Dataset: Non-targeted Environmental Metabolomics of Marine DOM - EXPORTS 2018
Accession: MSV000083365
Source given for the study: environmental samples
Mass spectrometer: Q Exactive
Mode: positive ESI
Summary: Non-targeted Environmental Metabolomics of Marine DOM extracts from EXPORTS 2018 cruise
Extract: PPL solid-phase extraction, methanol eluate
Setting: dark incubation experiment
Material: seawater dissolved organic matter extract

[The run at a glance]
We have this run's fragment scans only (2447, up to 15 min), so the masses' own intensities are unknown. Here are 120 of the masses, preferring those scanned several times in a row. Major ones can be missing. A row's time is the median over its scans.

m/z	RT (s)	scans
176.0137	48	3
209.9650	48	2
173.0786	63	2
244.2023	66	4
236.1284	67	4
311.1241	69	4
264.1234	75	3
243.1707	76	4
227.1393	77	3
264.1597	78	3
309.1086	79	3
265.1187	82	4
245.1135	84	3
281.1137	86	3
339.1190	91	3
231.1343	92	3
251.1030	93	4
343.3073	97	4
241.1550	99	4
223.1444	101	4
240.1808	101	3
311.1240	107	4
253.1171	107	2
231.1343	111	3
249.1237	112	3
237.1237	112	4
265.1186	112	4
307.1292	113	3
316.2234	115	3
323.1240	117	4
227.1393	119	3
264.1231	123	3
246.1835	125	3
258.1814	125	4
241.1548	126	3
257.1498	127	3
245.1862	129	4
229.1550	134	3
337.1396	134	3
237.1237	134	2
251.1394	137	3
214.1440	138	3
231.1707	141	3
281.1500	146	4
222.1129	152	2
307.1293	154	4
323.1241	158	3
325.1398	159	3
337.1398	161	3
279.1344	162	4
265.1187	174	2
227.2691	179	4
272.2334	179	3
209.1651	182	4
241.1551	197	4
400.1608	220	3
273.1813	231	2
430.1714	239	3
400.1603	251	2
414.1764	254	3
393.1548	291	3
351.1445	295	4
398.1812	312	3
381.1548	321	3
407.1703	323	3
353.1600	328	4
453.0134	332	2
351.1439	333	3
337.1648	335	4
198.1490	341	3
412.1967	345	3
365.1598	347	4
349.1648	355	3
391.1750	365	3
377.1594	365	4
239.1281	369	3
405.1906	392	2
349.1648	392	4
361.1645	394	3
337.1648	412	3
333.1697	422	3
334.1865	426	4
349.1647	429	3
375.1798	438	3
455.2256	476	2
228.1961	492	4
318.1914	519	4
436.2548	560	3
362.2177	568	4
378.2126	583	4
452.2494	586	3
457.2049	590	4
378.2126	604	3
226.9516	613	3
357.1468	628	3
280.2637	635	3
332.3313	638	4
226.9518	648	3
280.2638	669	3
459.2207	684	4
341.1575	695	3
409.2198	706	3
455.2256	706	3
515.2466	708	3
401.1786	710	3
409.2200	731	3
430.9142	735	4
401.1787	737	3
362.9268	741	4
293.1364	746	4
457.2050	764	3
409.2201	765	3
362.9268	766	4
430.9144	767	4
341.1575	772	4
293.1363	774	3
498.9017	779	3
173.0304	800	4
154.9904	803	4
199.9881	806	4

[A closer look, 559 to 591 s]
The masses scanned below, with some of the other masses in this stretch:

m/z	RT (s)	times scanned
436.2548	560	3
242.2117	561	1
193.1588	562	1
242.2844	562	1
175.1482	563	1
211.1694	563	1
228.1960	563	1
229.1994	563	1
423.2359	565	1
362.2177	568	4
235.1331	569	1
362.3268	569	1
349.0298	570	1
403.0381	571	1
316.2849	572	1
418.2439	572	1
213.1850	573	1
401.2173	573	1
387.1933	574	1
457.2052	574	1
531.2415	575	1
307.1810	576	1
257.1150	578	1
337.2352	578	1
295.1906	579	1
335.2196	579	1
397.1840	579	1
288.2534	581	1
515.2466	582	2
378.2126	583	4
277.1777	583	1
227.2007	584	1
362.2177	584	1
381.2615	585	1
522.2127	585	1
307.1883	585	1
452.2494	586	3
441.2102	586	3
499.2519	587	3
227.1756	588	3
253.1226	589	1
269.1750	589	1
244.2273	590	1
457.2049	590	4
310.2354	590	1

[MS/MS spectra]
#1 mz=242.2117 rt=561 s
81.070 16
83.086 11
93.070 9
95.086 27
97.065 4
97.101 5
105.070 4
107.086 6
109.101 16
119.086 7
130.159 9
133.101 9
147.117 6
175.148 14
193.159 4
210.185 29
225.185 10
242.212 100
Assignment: Ion formula C14H28NO2+; adduct and structure open.
Peaks:
- 242.212 precursor
- 225.185 C14H25O2+ (NH3 lost)
- 210.185 C13H24NO+ (CH4O lost)
- 193.159 C13H21O+
- 175.148 C13H19+
- 147.117 C11H15+
- 133.101 C10H13+
- 130.159 C8H20N+
- 119.086 C9H11+
- 109.101 C8H13+
- 107.086 C8H11+
- 105.070 C8H9+
- 97.101 C7H13+
- 97.065 C6H9O+
- 95.086 C7H11+
- 93.070 C7H9+
- 83.086 C6H11+
- 81.070 C6H9+

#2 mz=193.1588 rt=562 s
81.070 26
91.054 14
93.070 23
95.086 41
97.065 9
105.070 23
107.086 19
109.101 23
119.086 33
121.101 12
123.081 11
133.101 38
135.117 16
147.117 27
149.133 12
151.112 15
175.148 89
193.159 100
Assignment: Ion formula C13H21O+; adduct and structure open. Possibly formed in the source.
Peaks:
- 193.159 precursor
- 175.148 C13H19+ (H2O lost)
- 151.112 C10H15O+ (C3H6 lost)
- 149.133 C11H17+ (C2H4O lost)
- 147.117 C11H15+ (C2H6O lost)
- 135.117 C10H15+ (C3H6O lost)
- 133.101 C10H13+ (C3H8O lost)
- 121.101 C9H13+ (C4H8O lost)
- 119.086 C9H11+ (C4H10O lost)
- 109.101 C8H13+ (C5H8O lost)
- 107.086 C8H11+ (C5H10O lost)
- 105.070 C8H9+ (C5H12O lost)
- 97.065 C6H9O+ (C7H12 lost)
- 95.086 C7H11+ (C6H10O lost)
- 93.070 C7H9+
- 91.054 C7H7+
- 81.070 C6H9+

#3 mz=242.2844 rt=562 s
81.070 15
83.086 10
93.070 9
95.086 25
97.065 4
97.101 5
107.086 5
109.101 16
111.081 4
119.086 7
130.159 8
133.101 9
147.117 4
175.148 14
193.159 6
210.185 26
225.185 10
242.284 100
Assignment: Ion formula probably C16H36N+.

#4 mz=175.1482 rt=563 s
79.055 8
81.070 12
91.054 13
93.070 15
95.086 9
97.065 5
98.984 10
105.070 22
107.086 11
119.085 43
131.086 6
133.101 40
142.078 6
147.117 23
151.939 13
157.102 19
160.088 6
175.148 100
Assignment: Ion formula C13H19+; adduct and structure open. Possibly formed in the source.
Peaks:
- 175.148 precursor
- 147.117 C11H15+ (C2H4 lost)
- 133.101 C10H13+ (C3H6 lost)
- 131.086 C10H11+ (C3H8 lost)
- 119.085 C9H11+ (C4H8 lost)
- 107.086 C8H11+ (C5H8 lost)
- 105.070 C8H9+ (C5H10 lost)
- 95.086 C7H11+ (C6H8 lost)
- 93.070 C7H9+ (C6H10 lost)
- 91.054 C7H7+ (C6H12 lost)
- 81.070 C6H9+ (C7H10 lost)
- 79.055 C6H7+ (C7H12 lost)

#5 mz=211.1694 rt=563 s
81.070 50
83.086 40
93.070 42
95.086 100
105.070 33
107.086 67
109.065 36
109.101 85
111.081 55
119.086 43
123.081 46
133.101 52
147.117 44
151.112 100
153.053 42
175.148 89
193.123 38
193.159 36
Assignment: Ion formula C13H23O2+; adduct and structure open.
Peaks:
- 193.159 C13H21O+ (H2O lost)
- 175.148 C13H19+ (2 H2O lost)
- 151.112 C10H15O+ (C3H8O lost)
- 147.117 C11H15+
- 133.101 C10H13+
- 111.081 C7H11O+
- 109.101 C8H13+
- 109.065 C7H9O+
- 107.086 C8H11+
- 105.070 C8H9+
- 95.086 C7H11+
- 93.070 C7H9+
- 83.086 C6H11+
- 81.070 C6H9+

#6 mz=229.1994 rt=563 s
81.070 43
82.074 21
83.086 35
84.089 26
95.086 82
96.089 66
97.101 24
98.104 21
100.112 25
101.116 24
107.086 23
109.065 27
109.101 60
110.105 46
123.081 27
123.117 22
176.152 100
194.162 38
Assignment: Ion formula C13H26NO2+; adduct and structure open. Likely class: Fatty Acyls. What was isolated is the M+1 isotope of that ion.

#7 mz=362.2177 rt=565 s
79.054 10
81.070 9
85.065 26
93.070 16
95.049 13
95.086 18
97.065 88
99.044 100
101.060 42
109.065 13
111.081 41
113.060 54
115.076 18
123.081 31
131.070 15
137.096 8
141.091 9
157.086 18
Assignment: Ion C17H32NO7+, likely [M+NH4]+ of C17H28O7; structure open.
Peaks:
- 157.086 C8H13O3+
- 141.091 C8H13O2+
- 137.096 C9H13O+
- 131.070 C6H11O3+
- 115.076 C6H11O2+
- 113.060 C6H9O2+
- 111.081 C7H11O+
- 109.065 C7H9O+
- 101.060 C5H9O2+
- 99.044 C5H7O2+
- 97.065 C6H9O+
- 95.086 C7H11+
- 95.049 C6H7O+
- 93.070 C7H9+
- 85.065 C5H9O+
- 81.070 C6H9+
- 79.054 C6H7+

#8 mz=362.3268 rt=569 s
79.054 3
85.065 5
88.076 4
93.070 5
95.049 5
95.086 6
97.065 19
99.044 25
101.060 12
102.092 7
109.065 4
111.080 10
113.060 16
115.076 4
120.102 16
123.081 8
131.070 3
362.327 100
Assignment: Ion C20H44NO4+, likely [M]+ of C20H44NO4; structure open.
Peaks:
- 362.327 precursor
- 131.070 C6H11O3+
- 120.102 C5H14NO2+
- 115.076 C6H11O2+
- 113.060 C6H9O2+
- 111.080 C7H11O+
- 109.065 C7H9O+
- 102.092 C5H12NO+
- 101.060 C5H9O2+
- 99.044 C5H7O2+
- 97.065 C6H9O+
- 95.086 C7H11+
- 95.049 C6H7O+
- 93.070 C7H9+
- 88.076 C4H10NO+
- 85.065 C5H9O+
- 79.054 C6H7+

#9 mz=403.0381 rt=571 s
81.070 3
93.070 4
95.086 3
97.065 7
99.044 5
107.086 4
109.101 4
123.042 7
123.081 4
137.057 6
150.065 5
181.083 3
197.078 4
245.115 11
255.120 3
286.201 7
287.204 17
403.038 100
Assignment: Fragments with one fitting formula: 109.101 C8H13+, 107.086 C8H11+, 99.044 C5H7O2+, 97.065 C6H9O+, 95.086 C7H11+, 93.070 C7H9+, 81.070 C6H9+.

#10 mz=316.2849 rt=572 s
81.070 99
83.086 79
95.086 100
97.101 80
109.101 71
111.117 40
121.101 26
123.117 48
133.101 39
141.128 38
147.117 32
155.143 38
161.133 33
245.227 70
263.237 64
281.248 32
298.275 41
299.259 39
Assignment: Ion formula C18H38NO3+; adduct and structure open.
Peaks:
- 299.259 C18H35O3+ (NH3 lost)
- 298.275 C18H36NO2+ (H2O lost)
- 281.248 C18H33O2+ (H2O + NH3 lost)
- 263.237 C18H31O+ (2 H2O + NH3 lost)
- 245.227 C18H29+
- 161.133 C12H17+
- 155.143 C10H19O+
- 147.117 C11H15+
- 141.128 C9H17O+
- 133.101 C10H13+
- 123.117 C9H15+
- 121.101 C9H13+
- 111.117 C8H15+
- 109.101 C8H13+
- 97.101 C7H13+
- 95.086 C7H11+
- 83.086 C6H11+
- 81.070 C6H9+

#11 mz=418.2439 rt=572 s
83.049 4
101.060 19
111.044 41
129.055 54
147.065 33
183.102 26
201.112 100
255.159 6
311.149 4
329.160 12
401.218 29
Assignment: C20H32O8, [M+NH4]+: (AA-BD)2 cylic or an isomer (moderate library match). O=C1CCCCC(=O)OCCCCOC(=O)CCCCC(=O)OCCCCO1.
Peaks:
- 401.218 C20H33O8+ (NH3 lost)
- 255.159 C14H23O4+
- 201.112 C10H17O4+
- 183.102 C10H15O3+
- 147.065 C6H11O4+
- 129.055 C6H9O3+
- 111.044 C6H7O2+
- 101.060 C5H9O2+
- 83.049 C5H7O+

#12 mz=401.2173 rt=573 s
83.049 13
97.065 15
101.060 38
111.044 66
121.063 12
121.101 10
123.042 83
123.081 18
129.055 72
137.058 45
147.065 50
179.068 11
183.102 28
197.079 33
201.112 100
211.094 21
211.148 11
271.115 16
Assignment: Comes out with scan 11, and the two masses fit one molecule, C20H32O8, as [M+NH4]+ there and [M+H]+ here. So this ion is probably C20H33O8+.
Peaks:
- 211.148 C16H19+
- 201.112 C10H17O4+
- 183.102 C10H15O3+
- 147.065 C6H11O4+
- 129.055 C6H9O3+
- 121.101 C9H13+
- 111.044 C6H7O2+
- 101.060 C5H9O2+
- 97.065 C6H9O+
- 83.049 C5H7O+

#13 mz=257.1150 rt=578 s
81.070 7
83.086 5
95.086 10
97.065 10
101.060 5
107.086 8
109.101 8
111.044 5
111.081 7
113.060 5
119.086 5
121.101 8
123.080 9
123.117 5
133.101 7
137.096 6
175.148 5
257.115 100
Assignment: Ion formula C14H18NaO3+; adduct and structure open. This ion alone may not settle the call.
Peaks:
- 257.115 precursor
- 137.096 C9H13O+
- 133.101 C10H13+
- 123.117 C9H15+
- 121.101 C9H13+
- 119.086 C9H11+
- 113.060 C6H9O2+
- 111.081 C7H11O+
- 111.044 C6H7O2+
- 109.101 C8H13+
- 107.086 C8H11+
- 101.060 C5H9O2+
- 97.065 C6H9O+
- 95.086 C7H11+
- 83.086 C6H11+
- 81.070 C6H9+

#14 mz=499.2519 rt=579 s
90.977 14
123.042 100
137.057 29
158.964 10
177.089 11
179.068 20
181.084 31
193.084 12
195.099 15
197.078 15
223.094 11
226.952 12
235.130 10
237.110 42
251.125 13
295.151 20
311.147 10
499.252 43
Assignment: Ion formula probably C23H40NaO10+.
Peaks:
- 499.252 precursor
- 311.147 C14H24NaO6+
- 295.151 C14H24NaO5+
- 251.125 C12H20NaO4+
- 237.110 C11H18NaO4+
- 235.130 C12H20NaO3+
- 223.094 C10H16NaO4+
- 197.078 C8H14NaO4+
- 195.099 C9H16NaO3+
- 193.084 C9H14NaO3+
- 181.084 C8H14NaO3+
- 179.068 C8H12NaO3+
- 177.089 C9H14NaO2+
- 137.057 C6H10NaO2+
- 123.042 C5H8NaO2+

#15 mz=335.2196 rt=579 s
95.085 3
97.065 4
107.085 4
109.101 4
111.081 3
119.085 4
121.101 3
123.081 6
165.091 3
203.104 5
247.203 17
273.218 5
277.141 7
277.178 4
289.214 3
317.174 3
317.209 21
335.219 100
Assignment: Ion C18H32NaO4+, likely [M+Na]+ of C18H32O4; structure open.
Peaks:
- 335.219 precursor
- 317.209 C18H30NaO3+ (H2O lost)
- 289.214 C17H30NaO2+ (CH2O2 lost)
- 277.178 C15H26NaO3+ (C3H6O lost)
- 277.141 C14H22NaO4+ (C4H10 lost)
- 273.218 C17H30NaO+ (CH2O3 lost)
- 247.203 C15H28NaO+ (C3H4O3 lost)
- 203.104 C11H16NaO2+
- 165.091 C10H13O2+
- 121.101 C9H13+
- 119.085 C9H11+
- 111.081 C7H11O+
- 109.101 C8H13+
- 107.085 C8H11+
- 97.065 C6H9O+
- 95.085 C7H11+

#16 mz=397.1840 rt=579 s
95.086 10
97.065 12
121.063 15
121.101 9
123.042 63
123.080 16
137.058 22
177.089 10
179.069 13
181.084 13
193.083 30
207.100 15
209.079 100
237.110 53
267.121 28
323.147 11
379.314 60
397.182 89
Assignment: Ion C18H30NaO8+, likely [M+Na]+ of C18H30O8; structure open.
Peaks:
- 397.182 precursor
- 323.147 C15H24NaO6+ (C3H6O2 lost)
- 267.121 C12H20NaO5+
- 237.110 C11H18NaO4+
- 209.079 C9H14NaO4+
- 207.100 C10H16NaO3+
- 193.083 C9H14NaO3+
- 181.084 C8H14NaO3+
- 179.069 C8H12NaO3+
- 177.089 C9H14NaO2+
- 137.058 C6H10NaO2+
- 123.042 C5H8NaO2+
- 121.101 C9H13+
- 121.063 C6H10NaO+
- 97.065 C6H9O+
- 95.086 C7H11+

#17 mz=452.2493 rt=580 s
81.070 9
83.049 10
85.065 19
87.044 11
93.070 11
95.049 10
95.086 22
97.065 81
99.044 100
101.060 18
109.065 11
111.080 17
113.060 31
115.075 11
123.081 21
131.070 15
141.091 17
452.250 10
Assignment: Ion C20H38NO10+, likely [M+NH4]+ of C20H34O10; structure open.
Peaks:
- 452.250 precursor
- 141.091 C8H13O2+
- 131.070 C6H11O3+
- 115.075 C6H11O2+
- 113.060 C6H9O2+
- 111.080 C7H11O+
- 109.065 C7H9O+
- 101.060 C5H9O2+
- 99.044 C5H7O2+
- 97.065 C6H9O+
- 95.086 C7H11+
- 95.049 C6H7O+
- 93.070 C7H9+
- 87.044 C4H7O2+
- 85.065 C5H9O+
- 83.049 C5H7O+
- 81.070 C6H9+

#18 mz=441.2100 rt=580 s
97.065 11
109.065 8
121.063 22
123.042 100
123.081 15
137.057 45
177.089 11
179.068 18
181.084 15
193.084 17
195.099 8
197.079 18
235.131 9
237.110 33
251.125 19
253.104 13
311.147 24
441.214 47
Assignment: Ion C20H34NaO9+, likely [M+Na]+ of C20H34O9; structure open.
Peaks:
- 441.214 precursor
- 311.147 C14H24NaO6+
- 251.125 C12H20NaO4+
- 237.110 C11H18NaO4+
- 235.131 C12H20NaO3+
- 197.079 C8H14NaO4+
- 195.099 C9H16NaO3+
- 193.084 C9H14NaO3+
- 181.084 C8H14NaO3+
- 179.068 C8H12NaO3+
- 177.089 C9H14NaO2+
- 137.057 C6H10NaO2+
- 123.042 C5H8NaO2+
- 121.063 C6H10NaO+
- 109.065 C7H9O+
- 97.065 C6H9O+

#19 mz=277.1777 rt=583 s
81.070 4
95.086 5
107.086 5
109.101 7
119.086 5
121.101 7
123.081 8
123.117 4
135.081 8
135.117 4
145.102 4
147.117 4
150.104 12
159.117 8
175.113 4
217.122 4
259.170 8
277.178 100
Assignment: Ion C15H26NaO3+, likely [M+Na]+ of C15H26O3; structure open.
Peaks:
- 277.178 precursor
- 175.113 C12H15O+
- 159.117 C12H15+
- 150.104 C10H14O+•
- 147.117 C11H15+
- 145.102 C11H13+
- 135.117 C10H15+
- 135.081 C9H11O+
- 123.117 C9H15+
- 121.101 C9H13+
- 119.086 C9H11+
- 109.101 C8H13+
- 107.086 C8H11+
- 95.086 C7H11+
- 81.070 C6H9+

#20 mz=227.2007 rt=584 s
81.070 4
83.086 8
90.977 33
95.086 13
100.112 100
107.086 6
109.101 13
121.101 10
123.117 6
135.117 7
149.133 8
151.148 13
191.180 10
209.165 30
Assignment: Ion C14H27O2+, likely [M+H]+ of C14H26O2; structure open. Much of the strong signal is not assigned to this ion.

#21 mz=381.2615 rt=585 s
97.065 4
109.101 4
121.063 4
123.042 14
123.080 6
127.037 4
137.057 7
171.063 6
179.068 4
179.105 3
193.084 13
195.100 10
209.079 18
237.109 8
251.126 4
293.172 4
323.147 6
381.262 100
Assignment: Ion C20H38NaO5+, likely [M+Na]+ of C20H38O5; structure open.
Peaks:
- 381.262 precursor
- 293.172 C15H26NaO4+ (C5H12O lost)
- 251.126 C12H20NaO4+
- 237.109 C11H18NaO4+
- 209.079 C9H14NaO4+
- 195.100 C9H16NaO3+
- 193.084 C9H14NaO3+
- 179.105 C9H16NaO2+
- 179.068 C8H12NaO3+
- 171.063 C6H12NaO4+
- 137.057 C6H10NaO2+
- 127.037 C4H8NaO3+
- 123.042 C5H8NaO2+
- 121.063 C6H10NaO+
- 109.101 C8H13+
- 97.065 C6H9O+

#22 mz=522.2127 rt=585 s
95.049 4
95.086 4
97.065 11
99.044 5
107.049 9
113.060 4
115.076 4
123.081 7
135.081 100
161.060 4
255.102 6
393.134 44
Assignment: Ranked ion formulas (unconfirmed): C29H32NO8+ 0.84. Assuming C29H32NO8+: fragments: 393.134 C23H21O6+, 255.102 C16H15O3+, 161.060 C10H9O2+, 135.081 C9H11O+, 107.049 C7H7O+, 99.044 C5H7O2+, 97.065 C6H9O+, 95.086 C7H11+, 95.049 C6H7O+.

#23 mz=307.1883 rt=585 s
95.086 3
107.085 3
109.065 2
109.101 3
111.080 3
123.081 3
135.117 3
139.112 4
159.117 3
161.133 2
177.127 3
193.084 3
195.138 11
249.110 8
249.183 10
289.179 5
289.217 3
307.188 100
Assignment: Ion C16H28NaO4+, likely [M+Na]+ of C16H28O4; structure open.
Peaks:
- 307.188 precursor
- 249.183 C14H26NaO2+ (C2H2O2 lost)
- 249.110 C12H18NaO4+ (C4H10 lost)
- 195.138 C12H19O2+
- 193.084 C9H14NaO3+
- 177.127 C12H17O+
- 161.133 C12H17+
- 159.117 C12H15+
- 139.112 C9H15O+
- 135.117 C10H15+
- 111.080 C7H11O+
- 109.101 C8H13+
- 109.065 C7H9O+
- 107.085 C8H11+
- 95.086 C7H11+

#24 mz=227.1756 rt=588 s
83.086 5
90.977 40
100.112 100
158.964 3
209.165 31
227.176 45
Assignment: Ion C12H23N2O2+, likely [M+H]+ of C12H22N2O2; structure open.
Peaks:
- 227.176 precursor
- 209.165 C12H21N2O+ (H2O lost)
- 100.112 C6H14N+
- 83.086 C6H11+
Candidates for C12H22N2O2 [M+H]+, with the chance of each:
- 1,8-diazacyclotetradecane-2,7-dione, O=C1CCCCC(=O)NCCCCCCN1, p=0.49
- none of these, p=0.51

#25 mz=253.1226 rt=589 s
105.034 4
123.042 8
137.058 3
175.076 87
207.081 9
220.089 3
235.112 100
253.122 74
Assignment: Ion C17H17O2+, likely [M+H]+ of C17H16O2; structure open.
Peaks:
- 253.122 precursor
- 235.112 C17H15O+ (H2O lost)
- 207.081 C15H11O+ (C2H6O lost)
- 175.076 C11H11O2+ (C6H6 lost)
- 105.034 C7H5O+

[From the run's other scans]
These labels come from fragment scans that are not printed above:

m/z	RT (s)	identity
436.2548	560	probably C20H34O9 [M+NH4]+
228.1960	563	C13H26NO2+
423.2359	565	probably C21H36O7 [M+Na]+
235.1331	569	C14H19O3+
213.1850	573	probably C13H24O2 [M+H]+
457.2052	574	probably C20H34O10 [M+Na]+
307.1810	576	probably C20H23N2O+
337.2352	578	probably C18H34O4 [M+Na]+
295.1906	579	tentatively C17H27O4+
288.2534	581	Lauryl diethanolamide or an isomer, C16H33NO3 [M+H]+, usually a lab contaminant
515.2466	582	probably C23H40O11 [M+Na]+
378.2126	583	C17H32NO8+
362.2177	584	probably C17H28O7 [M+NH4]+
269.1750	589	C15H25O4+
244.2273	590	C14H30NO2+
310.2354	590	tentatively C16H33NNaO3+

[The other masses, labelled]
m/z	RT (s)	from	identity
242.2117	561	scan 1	C14H28NO2+
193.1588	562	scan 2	C13H21O+
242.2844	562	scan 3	tentatively C16H36N+
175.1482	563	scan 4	C13H19+
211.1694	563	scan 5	C13H23O2+
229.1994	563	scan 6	perhaps an isotope peak of C13H26NO2+
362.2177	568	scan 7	probably C17H28O7 [M+NH4]+
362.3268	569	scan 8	probably C20H44NO4 [M]+
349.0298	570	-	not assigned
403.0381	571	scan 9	not assigned
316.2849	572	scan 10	C18H38NO3+
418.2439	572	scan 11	tentatively (AA-BD)2 cylic or an isomer, C20H32O8 [M+NH4]+, usually a lab contaminant
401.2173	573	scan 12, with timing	probably [M+H]+ of the molecule that gives 418.2439 (tentatively (AA-BD)2 cylic or an isomer), usually a lab contaminant
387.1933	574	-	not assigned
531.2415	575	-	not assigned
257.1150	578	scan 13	probably C14H18NaO3+
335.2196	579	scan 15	probably C18H32O4 [M+Na]+
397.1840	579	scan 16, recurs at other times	probably C18H30O8 [M+Na]+ (perhaps background, or a peak's tail)
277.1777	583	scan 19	probably C15H26O3 [M+Na]+
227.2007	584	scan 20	probably C14H26O2 [M+H]+ (the spectrum may be mixed)
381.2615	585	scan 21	probably C20H38O5 [M+Na]+
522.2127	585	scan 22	not assigned
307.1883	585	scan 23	probably C16H28O4 [M+Na]+
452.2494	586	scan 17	probably C20H34O10 [M+NH4]+
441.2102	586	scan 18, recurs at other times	probably C20H34O9 [M+Na]+ (perhaps background, or a peak's tail)
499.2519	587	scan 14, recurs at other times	tentatively C23H40NaO10+ (perhaps background, or a peak's tail)
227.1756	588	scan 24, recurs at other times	probably C12H22N2O2 [M+H]+ (perhaps background, or a peak's tail)
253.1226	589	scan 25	probably C17H16O2 [M+H]+
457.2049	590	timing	probably [M+Na]+ of the molecule that gives 452.2494 (C20H34O10)

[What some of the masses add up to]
- At 572 s, 2 masses probably come from one molecule, tentatively (AA-BD)2 cylic or an isomer (C20H32O8), usually a lab contaminant: 418.2439 [M+NH4]+ and 401.2173 [M+H]+.
- At 586 s, 2 masses probably come from one molecule, C20H34O10: 452.2494 [M+NH4]+ and 457.2049 [M+Na]+.